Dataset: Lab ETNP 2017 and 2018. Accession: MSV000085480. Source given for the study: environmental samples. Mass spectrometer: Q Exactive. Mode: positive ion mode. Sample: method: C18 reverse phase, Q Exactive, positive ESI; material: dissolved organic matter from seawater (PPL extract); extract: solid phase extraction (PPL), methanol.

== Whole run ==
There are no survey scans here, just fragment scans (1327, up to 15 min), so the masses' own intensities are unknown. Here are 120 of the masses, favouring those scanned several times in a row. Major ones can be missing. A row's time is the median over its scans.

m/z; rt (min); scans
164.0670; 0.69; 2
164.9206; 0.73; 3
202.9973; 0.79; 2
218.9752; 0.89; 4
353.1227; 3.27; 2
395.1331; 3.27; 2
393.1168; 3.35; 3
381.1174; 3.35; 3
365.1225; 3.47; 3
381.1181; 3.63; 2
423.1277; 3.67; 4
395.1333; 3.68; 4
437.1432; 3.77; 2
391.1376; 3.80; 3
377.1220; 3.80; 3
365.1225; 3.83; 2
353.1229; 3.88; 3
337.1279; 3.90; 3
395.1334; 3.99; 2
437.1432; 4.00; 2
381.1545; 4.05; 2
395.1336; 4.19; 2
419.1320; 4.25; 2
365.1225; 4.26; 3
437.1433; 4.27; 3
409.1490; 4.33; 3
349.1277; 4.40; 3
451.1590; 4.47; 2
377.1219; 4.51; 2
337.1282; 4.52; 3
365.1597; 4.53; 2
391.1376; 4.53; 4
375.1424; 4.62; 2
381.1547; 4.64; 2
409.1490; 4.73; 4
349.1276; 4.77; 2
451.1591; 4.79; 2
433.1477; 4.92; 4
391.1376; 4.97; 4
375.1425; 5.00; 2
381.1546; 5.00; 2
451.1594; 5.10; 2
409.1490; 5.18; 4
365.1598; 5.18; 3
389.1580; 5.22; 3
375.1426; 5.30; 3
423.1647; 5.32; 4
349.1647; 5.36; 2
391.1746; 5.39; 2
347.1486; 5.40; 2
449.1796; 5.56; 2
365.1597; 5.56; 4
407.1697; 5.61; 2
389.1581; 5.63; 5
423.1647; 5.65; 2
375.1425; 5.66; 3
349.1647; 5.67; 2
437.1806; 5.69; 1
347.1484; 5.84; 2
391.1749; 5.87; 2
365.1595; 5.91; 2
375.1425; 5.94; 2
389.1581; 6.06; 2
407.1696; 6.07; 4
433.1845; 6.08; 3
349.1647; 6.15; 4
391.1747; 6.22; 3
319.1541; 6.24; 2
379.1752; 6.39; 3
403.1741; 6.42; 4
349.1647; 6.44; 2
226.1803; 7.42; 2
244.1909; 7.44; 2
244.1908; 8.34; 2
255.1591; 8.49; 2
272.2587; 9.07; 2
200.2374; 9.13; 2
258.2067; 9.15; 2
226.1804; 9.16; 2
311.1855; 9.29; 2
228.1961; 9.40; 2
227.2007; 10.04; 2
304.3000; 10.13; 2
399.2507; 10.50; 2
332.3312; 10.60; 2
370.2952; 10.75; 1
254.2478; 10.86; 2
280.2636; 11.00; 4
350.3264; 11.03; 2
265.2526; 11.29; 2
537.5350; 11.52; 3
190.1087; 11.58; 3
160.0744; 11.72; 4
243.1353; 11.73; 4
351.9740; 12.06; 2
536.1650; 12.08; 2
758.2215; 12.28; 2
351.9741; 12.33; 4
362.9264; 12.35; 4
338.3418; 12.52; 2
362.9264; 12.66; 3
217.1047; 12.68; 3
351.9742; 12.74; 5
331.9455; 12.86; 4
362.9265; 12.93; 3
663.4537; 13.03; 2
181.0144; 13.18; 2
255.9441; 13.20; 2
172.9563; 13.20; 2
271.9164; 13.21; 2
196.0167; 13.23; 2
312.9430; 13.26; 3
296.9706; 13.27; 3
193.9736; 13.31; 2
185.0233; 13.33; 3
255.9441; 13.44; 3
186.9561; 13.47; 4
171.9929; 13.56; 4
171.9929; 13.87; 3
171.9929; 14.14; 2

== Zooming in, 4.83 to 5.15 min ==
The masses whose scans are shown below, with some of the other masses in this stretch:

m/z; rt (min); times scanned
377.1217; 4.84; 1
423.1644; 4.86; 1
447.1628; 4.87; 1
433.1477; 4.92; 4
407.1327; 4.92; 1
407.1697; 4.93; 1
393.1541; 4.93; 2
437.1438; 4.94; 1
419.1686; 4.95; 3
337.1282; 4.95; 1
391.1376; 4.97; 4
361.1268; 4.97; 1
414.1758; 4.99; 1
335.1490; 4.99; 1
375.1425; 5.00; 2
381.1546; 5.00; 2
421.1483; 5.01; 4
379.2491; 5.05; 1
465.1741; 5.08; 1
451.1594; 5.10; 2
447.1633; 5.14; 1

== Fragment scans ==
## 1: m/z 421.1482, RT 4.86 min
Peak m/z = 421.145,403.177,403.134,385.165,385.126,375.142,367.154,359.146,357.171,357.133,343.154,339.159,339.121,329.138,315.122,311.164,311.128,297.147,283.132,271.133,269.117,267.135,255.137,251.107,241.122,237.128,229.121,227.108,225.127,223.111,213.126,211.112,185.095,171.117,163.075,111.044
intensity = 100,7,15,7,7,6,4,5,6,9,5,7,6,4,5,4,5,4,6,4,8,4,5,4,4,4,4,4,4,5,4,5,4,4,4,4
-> Neutral losses: CH2O2 to 375.142, CH2O2 + H2O to 357.133. Low-mass fragments fit 171.117 C13H15+, 111.044 C6H7O2+.

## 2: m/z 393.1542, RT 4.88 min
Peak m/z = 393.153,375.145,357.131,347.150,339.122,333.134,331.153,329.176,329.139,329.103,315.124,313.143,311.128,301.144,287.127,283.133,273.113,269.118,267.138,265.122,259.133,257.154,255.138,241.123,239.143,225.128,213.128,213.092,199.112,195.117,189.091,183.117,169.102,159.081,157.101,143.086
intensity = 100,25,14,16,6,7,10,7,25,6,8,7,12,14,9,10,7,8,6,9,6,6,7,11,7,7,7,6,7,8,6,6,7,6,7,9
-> Likely formula C20H24O8 ([M+H]+, ion C20H25O8+).
Assigned peaks:
  393.153 = C20H25O8+ (precursor)
  375.145 = C20H23O7+
  347.150 = C19H23O6+
  339.122 = C20H19O5+
  333.134 = C18H21O6+
  329.139 = C19H21O5+
  329.103 = C18H17O6+
  315.124 = C18H19O5+
  313.143 = C19H21O4+
  311.128 = C19H19O4+
  301.144 = C18H21O4+
  287.127 = C17H19O4+
  283.133 = C18H19O3+
  273.113 = C16H17O4+
  269.118 = C17H17O3+
  267.138 = C18H19O2+
  265.122 = C18H17O2+
  259.133 = C16H19O3+
  257.154 = C17H21O2+
  255.138 = C17H19O2+
  241.123 = C16H17O2+
  239.143 = C17H19O+
  225.128 = C16H17O+
  213.128 = C15H17O+
  213.092 = C14H13O2+
  199.112 = C14H15O+
  195.117 = C15H15+
  189.091 = C12H13O2+
  183.117 = C14H15+
  169.102 = C13H13+
  159.081 = C11H11O+
  157.101 = C12H13+
  143.086 = C11H11+

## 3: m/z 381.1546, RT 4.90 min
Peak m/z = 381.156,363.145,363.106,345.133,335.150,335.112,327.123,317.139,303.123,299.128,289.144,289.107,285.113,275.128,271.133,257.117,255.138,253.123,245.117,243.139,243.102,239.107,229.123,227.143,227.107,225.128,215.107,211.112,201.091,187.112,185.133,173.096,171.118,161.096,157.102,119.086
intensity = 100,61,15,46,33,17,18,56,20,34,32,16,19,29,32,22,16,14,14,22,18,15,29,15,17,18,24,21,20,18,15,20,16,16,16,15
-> Likely formula C19H24O8 ([M+H]+, ion C19H25O8+).
Assigned peaks:
  381.156 = C19H25O8+ (precursor)
  363.145 = C19H23O7+
  345.133 = C19H21O6+
  335.150 = C18H23O6+
  335.112 = C17H19O7+
  327.123 = C19H19O5+
  317.139 = C18H21O5+
  303.123 = C17H19O5+
  299.128 = C18H19O4+
  289.144 = C17H21O4+
  289.107 = C16H17O5+
  285.113 = C17H17O4+
  275.128 = C16H19O4+
  271.133 = C17H19O3+
  257.117 = C16H17O3+
  255.138 = C17H19O2+
  253.123 = C17H17O2+
  245.117 = C15H17O3+
  243.139 = C16H19O2+
  243.102 = C15H15O3+
  239.107 = C16H15O2+
  229.123 = C15H17O2+
  227.143 = C16H19O+
  227.107 = C15H15O2+
  225.128 = C16H17O+
  215.107 = C14H15O2+
  211.112 = C15H15O+
  201.091 = C13H13O2+
  187.112 = C13H15O+
  185.133 = C14H17+
  173.096 = C12H13O+
  171.118 = C13H15+
  161.096 = C11H13O+
  157.102 = C12H13+
  119.086 = C9H11+

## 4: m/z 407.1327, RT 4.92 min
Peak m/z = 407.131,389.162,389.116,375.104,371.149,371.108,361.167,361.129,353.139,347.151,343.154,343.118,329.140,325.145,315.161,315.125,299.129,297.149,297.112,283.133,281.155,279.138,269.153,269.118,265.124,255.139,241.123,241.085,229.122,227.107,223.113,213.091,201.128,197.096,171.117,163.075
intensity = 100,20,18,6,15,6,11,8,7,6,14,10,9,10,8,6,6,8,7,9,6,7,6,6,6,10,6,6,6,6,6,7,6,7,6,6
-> Neutral losses: CH2O2 to 361.129, CH2O2 + H2O to 343.118. Low-mass fragments fit 171.117 C13H15+.

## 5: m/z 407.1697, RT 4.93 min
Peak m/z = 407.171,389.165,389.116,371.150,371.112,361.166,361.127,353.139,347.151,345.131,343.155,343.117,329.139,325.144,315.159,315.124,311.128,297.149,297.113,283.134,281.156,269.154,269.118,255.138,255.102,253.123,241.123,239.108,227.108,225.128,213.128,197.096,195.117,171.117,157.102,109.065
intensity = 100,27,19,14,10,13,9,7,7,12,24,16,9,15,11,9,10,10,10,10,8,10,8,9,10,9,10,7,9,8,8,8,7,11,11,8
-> Likely formula C21H26O8 ([M+H]+, ion C21H27O8+).
Assigned peaks:
  407.171 = C21H27O8+ (precursor)
  371.150 = C21H23O6+
  353.139 = C21H21O5+
  343.155 = C20H23O5+
  343.117 = C19H19O6+
  329.139 = C19H21O5+
  325.144 = C20H21O4+
  315.159 = C19H23O4+
  311.128 = C19H19O4+
  297.149 = C19H21O3+
  297.113 = C18H17O4+
  283.134 = C18H19O3+
  269.154 = C18H21O2+
  269.118 = C17H17O3+
  255.138 = C17H19O2+
  255.102 = C16H15O3+
  253.123 = C17H17O2+
  241.123 = C16H17O2+
  239.108 = C16H15O2+
  227.108 = C15H15O2+
  225.128 = C16H17O+
  213.128 = C15H17O+
  197.096 = C14H13O+
  195.117 = C15H15+
  171.117 = C13H15+
  157.102 = C12H13+
  109.065 = C7H9O+

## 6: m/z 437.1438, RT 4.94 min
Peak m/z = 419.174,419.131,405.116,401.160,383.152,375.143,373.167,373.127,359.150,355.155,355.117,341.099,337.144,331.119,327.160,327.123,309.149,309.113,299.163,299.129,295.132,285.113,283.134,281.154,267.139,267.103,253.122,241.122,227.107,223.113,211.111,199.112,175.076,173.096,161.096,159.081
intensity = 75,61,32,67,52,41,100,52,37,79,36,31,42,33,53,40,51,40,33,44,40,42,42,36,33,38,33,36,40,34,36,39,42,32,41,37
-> Best ion formula, uncertain: C21H25O10+. This scan alone may not settle the call.
Assigned peaks:
  373.127 = C20H21O7+
  359.150 = C20H23O6+
  355.117 = C20H19O6+
  331.119 = C18H19O6+
  327.123 = C19H19O5+
  299.129 = C18H19O4+
  295.132 = C19H19O3+
  285.113 = C17H17O4+
  283.134 = C18H19O3+
  281.154 = C19H21O2+
  267.139 = C18H19O2+
  253.122 = C17H17O2+
  241.122 = C16H17O2+
  227.107 = C15H15O2+
  199.112 = C14H15O+
  175.076 = C11H11O2+
  173.096 = C12H13O+
  161.096 = C11H13O+
  159.081 = C11H11O+

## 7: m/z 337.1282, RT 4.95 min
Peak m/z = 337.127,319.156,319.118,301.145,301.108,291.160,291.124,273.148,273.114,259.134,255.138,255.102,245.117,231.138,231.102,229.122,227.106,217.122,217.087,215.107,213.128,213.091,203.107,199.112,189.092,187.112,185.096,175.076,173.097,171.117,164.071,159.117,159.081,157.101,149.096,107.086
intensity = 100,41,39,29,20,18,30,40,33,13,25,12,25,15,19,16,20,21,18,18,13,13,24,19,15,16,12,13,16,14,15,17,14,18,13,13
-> Ion formula C17H21O7+; adduct and structure open.
Assigned peaks:
  337.127 = C17H21O7+ (precursor)
  319.118 = C17H19O6+
  301.108 = C17H17O5+
  291.124 = C16H19O5+
  259.134 = C16H19O3+
  255.102 = C16H15O3+
  245.117 = C15H17O3+
  231.138 = C15H19O2+
  231.102 = C14H15O3+
  229.122 = C15H17O2+
  227.106 = C15H15O2+
  217.122 = C14H17O2+
  217.087 = C13H13O3+
  215.107 = C14H15O2+
  213.128 = C15H17O+
  213.091 = C14H13O2+
  203.107 = C13H15O2+
  199.112 = C14H15O+
  189.092 = C12H13O2+
  187.112 = C13H15O+
  185.096 = C13H13O+
  175.076 = C11H11O2+
  173.097 = C12H13O+
  171.117 = C13H15+
  159.117 = C12H15+
  159.081 = C11H11O+
  157.101 = C12H13+
  149.096 = C10H13O+
  107.086 = C8H11+

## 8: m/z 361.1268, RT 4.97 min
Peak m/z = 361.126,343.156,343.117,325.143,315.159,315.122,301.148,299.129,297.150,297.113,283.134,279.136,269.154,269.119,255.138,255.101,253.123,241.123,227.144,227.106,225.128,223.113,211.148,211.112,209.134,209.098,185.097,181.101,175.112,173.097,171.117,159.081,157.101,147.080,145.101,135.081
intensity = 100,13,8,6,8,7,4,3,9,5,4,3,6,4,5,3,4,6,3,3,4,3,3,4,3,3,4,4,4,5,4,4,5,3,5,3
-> Best ion formula, uncertain: C19H21O7+. This ion alone may not settle the call.
Assigned peaks:
  361.126 = C19H21O7+ (precursor)
  343.117 = C19H19O6+
  315.122 = C18H19O5+
  299.129 = C18H19O4+
  297.113 = C18H17O4+
  283.134 = C18H19O3+
  255.138 = C17H19O2+
  255.101 = C16H15O3+
  253.123 = C17H17O2+
  241.123 = C16H17O2+
  227.144 = C16H19O+
  227.106 = C15H15O2+
  225.128 = C16H17O+
  223.113 = C16H15O+
  211.148 = C16H19+
  211.112 = C15H15O+
  209.134 = C16H17+
  185.097 = C13H13O+
  181.101 = C14H13+
  175.112 = C12H15O+
  173.097 = C12H13O+
  171.117 = C13H15+
  159.081 = C11H11O+
  157.101 = C12H13+
  147.080 = C10H11O+
  145.101 = C11H13+
  135.081 = C9H11O+

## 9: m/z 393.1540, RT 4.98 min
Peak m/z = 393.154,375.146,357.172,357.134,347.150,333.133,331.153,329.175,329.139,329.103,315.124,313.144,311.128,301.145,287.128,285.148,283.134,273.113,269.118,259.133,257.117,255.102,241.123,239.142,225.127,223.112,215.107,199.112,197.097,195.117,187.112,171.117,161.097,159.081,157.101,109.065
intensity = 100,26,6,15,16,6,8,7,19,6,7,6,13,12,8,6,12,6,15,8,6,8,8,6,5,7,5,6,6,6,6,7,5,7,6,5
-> Likely formula C20H24O8 ([M+H]+, ion C20H25O8+).
Assigned peaks:
  393.154 = C20H25O8+ (precursor)
  357.134 = C20H21O6+
  347.150 = C19H23O6+
  333.133 = C18H21O6+
  329.139 = C19H21O5+
  329.103 = C18H17O6+
  315.124 = C18H19O5+
  313.144 = C19H21O4+
  311.128 = C19H19O4+
  301.145 = C18H21O4+
  287.128 = C17H19O4+
  285.148 = C18H21O3+
  283.134 = C18H19O3+
  273.113 = C16H17O4+
  269.118 = C17H17O3+
  259.133 = C16H19O3+
  257.117 = C16H17O3+
  255.102 = C16H15O3+
  241.123 = C16H17O2+
  225.127 = C16H17O+
  223.112 = C16H15O+
  215.107 = C14H15O2+
  199.112 = C14H15O+
  197.097 = C14H13O+
  195.117 = C15H15+
  187.112 = C13H15O+
  171.117 = C13H15+
  161.097 = C11H13O+
  159.081 = C11H11O+
  157.101 = C12H13+
  109.065 = C7H9O+

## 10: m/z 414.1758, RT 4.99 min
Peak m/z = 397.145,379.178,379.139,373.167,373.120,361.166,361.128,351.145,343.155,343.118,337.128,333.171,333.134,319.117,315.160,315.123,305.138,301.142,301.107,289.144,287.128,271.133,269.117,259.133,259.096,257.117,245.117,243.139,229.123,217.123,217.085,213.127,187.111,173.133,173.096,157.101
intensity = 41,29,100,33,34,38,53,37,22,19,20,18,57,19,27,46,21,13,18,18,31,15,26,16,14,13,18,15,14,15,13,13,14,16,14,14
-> Likely formula C19H24O9 ([M+NH4]+, ion C19H28NO9+).
Assigned peaks:
  379.139 = C19H23O8+
  361.128 = C19H21O7+
  351.145 = C18H23O7+
  343.118 = C19H19O6+
  337.128 = C17H21O7+
  333.134 = C18H21O6+
  319.117 = C17H19O6+
  315.123 = C18H19O5+
  305.138 = C17H21O5+
  301.107 = C17H17O5+
  289.144 = C17H21O4+
  287.128 = C17H19O4+
  271.133 = C17H19O3+
  269.117 = C17H17O3+
  259.133 = C16H19O3+
  257.117 = C16H17O3+
  245.117 = C15H17O3+
  243.139 = C16H19O2+
  229.123 = C15H17O2+
  217.123 = C14H17O2+
  217.085 = C13H13O3+
  213.127 = C15H17O+
  187.111 = C13H15O+
  173.133 = C13H17+
  173.096 = C12H13O+
  157.101 = C12H13+

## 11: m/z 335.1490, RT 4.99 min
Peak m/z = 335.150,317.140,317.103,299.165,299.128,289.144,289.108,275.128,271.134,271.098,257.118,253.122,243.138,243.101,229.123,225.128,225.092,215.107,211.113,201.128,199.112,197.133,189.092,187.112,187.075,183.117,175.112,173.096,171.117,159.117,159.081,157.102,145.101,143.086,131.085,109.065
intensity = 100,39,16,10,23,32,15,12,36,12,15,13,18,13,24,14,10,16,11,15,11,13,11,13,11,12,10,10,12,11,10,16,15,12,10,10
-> Likely formula C18H22O6 ([M+H]+, ion C18H23O6+).
Assigned peaks:
  335.150 = C18H23O6+ (precursor)
  317.140 = C18H21O5+
  299.128 = C18H19O4+
  289.144 = C17H21O4+
  289.108 = C16H17O5+
  275.128 = C16H19O4+
  271.134 = C17H19O3+
  271.098 = C16H15O4+
  257.118 = C16H17O3+
  253.122 = C17H17O2+
  243.138 = C16H19O2+
  243.101 = C15H15O3+
  229.123 = C15H17O2+
  225.128 = C16H17O+
  225.092 = C15H13O2+
  215.107 = C14H15O2+
  211.113 = C15H15O+
  201.128 = C14H17O+
  199.112 = C14H15O+
  197.133 = C15H17+
  189.092 = C12H13O2+
  187.112 = C13H15O+
  187.075 = C12H11O2+
  183.117 = C14H15+
  175.112 = C12H15O+
  173.096 = C12H13O+
  171.117 = C13H15+
  159.117 = C12H15+
  159.081 = C11H11O+
  157.102 = C12H13+
  145.101 = C11H13+
  143.086 = C11H11+
  131.085 = C10H11+
  109.065 = C7H9O+

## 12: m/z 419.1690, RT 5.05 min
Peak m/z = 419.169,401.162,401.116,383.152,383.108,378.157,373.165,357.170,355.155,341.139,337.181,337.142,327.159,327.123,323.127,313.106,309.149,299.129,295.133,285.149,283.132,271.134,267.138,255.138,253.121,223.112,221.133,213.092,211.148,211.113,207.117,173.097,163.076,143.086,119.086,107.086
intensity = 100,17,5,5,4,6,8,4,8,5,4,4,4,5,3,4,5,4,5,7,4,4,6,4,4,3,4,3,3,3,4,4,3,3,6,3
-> Best ion formula, uncertain: C22H27O8+. This scan alone may not settle the call.
Assigned peaks:
  419.169 = C22H27O8+ (precursor)
  373.165 = C21H25O6+
  357.170 = C21H25O5+
  355.155 = C21H23O5+
  341.139 = C20H21O5+
  327.159 = C20H23O4+
  327.123 = C19H19O5+
  323.127 = C20H19O4+
  309.149 = C20H21O3+
  299.129 = C18H19O4+
  295.133 = C19H19O3+
  285.149 = C18H21O3+
  283.132 = C18H19O3+
  271.134 = C17H19O3+
  267.138 = C18H19O2+
  255.138 = C17H19O2+
  223.112 = C16H15O+
  221.133 = C17H17+
  211.148 = C16H19+
  211.113 = C15H15O+
  207.117 = C16H15+
  173.097 = C12H13O+
  163.076 = C10H11O2+
  143.086 = C11H11+
  119.086 = C9H11+
  107.086 = C8H11+

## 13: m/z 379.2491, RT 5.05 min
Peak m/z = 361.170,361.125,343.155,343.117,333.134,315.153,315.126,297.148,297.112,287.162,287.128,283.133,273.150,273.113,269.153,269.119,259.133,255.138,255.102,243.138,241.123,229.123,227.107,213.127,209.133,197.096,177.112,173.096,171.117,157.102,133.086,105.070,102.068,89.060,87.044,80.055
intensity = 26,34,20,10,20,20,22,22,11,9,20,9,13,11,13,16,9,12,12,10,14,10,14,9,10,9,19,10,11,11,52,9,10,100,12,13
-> Best ion formula, uncertain: C22H35O5+.

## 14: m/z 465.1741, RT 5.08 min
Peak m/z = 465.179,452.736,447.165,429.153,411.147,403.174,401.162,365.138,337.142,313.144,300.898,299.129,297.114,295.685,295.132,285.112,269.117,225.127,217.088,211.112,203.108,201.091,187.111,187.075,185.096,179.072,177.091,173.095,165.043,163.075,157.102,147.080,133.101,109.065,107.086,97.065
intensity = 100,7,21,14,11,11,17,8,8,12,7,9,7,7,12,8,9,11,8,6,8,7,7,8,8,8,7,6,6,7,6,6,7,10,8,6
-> Best ion formula, uncertain: C23H29O10+. This scan alone may not settle the call.
Assigned peaks:
  465.179 = C23H29O10+ (precursor)
  447.165 = C23H27O9+
  429.153 = C23H25O8+
  403.174 = C22H27O7+
  365.138 = C22H21O5+
  313.144 = C19H21O4+
  285.112 = C17H17O4+
  269.117 = C17H17O3+
  225.127 = C16H17O+
  211.112 = C15H15O+
  203.108 = C13H15O2+
  201.091 = C13H13O2+
  187.111 = C13H15O+
  187.075 = C12H11O2+
  185.096 = C13H13O+
  177.091 = C11H13O2+
  163.075 = C10H11O2+
  157.102 = C12H13+
  147.080 = C10H11O+
  133.101 = C10H13+
  109.065 = C7H9O+
  107.086 = C8H11+
  97.065 = C6H9O+

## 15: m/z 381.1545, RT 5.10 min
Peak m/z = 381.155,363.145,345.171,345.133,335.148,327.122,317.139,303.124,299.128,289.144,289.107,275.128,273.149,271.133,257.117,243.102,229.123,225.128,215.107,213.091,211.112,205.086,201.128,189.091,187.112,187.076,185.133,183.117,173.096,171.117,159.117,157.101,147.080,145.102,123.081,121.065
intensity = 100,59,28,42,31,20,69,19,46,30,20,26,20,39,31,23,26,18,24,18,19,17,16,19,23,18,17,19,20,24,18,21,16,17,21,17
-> Likely formula C19H24O8 ([M+H]+, ion C19H25O8+).
Assigned peaks:
  381.155 = C19H25O8+ (precursor)
  363.145 = C19H23O7+
  345.133 = C19H21O6+
  327.122 = C19H19O5+
  317.139 = C18H21O5+
  303.124 = C17H19O5+
  299.128 = C18H19O4+
  289.144 = C17H21O4+
  289.107 = C16H17O5+
  275.128 = C16H19O4+
  273.149 = C17H21O3+
  271.133 = C17H19O3+
  257.117 = C16H17O3+
  243.102 = C15H15O3+
  229.123 = C15H17O2+
  225.128 = C16H17O+
  215.107 = C14H15O2+
  213.091 = C14H13O2+
  211.112 = C15H15O+
  205.086 = C12H13O3+
  201.128 = C14H17O+
  189.091 = C12H13O2+
  187.112 = C13H15O+
  187.076 = C12H11O2+
  185.133 = C14H17+
  183.117 = C14H15+
  173.096 = C12H13O+
  171.117 = C13H15+
  159.117 = C12H15+
  157.101 = C12H13+
  147.080 = C10H11O+
  145.102 = C11H13+
  123.081 = C8H11O+
  121.065 = C8H9O+

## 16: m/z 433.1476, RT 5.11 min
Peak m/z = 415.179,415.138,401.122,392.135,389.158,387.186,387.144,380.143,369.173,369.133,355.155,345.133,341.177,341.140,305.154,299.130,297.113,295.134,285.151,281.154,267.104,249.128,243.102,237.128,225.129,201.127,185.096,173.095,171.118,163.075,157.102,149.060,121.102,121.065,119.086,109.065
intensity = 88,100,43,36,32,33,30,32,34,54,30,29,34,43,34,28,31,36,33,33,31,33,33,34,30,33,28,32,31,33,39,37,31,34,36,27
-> Neutral losses: H2O to 415.138, CH4O to 401.122, CO2 to 389.158, CH2O2 + H2O to 369.133. Low-mass fragments fit 121.102 C9H13+, 121.065 C8H9O+, 119.086 C9H11+, 109.065 C7H9O+.

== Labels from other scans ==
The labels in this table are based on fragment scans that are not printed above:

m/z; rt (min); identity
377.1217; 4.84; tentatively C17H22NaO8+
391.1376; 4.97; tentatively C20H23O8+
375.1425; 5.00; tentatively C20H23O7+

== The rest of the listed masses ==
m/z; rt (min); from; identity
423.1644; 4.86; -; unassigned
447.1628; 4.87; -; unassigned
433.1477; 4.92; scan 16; unassigned
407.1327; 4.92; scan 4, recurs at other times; unassigned (perhaps background, or a peak's tail)
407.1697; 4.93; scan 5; probably C21H26O8 [M+H]+
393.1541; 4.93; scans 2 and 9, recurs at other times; probably C20H24O8 [M+H]+ (perhaps background, or a peak's tail)
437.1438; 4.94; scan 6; tentatively C21H25O10+
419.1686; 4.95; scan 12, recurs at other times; tentatively C22H27O8+ (perhaps background, or a peak's tail)
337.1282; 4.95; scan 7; C17H21O7+
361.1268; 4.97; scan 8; tentatively C19H21O7+
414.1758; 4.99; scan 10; probably C19H24O9 [M+NH4]+
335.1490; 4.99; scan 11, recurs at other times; probably C18H22O6 [M+H]+ (perhaps background, or a peak's tail)
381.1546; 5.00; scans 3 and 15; probably C19H24O8 [M+H]+
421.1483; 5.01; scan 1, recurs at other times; unassigned (perhaps background, or a peak's tail)
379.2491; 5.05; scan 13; tentatively C22H35O5+
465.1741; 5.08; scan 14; tentatively C23H29O10+
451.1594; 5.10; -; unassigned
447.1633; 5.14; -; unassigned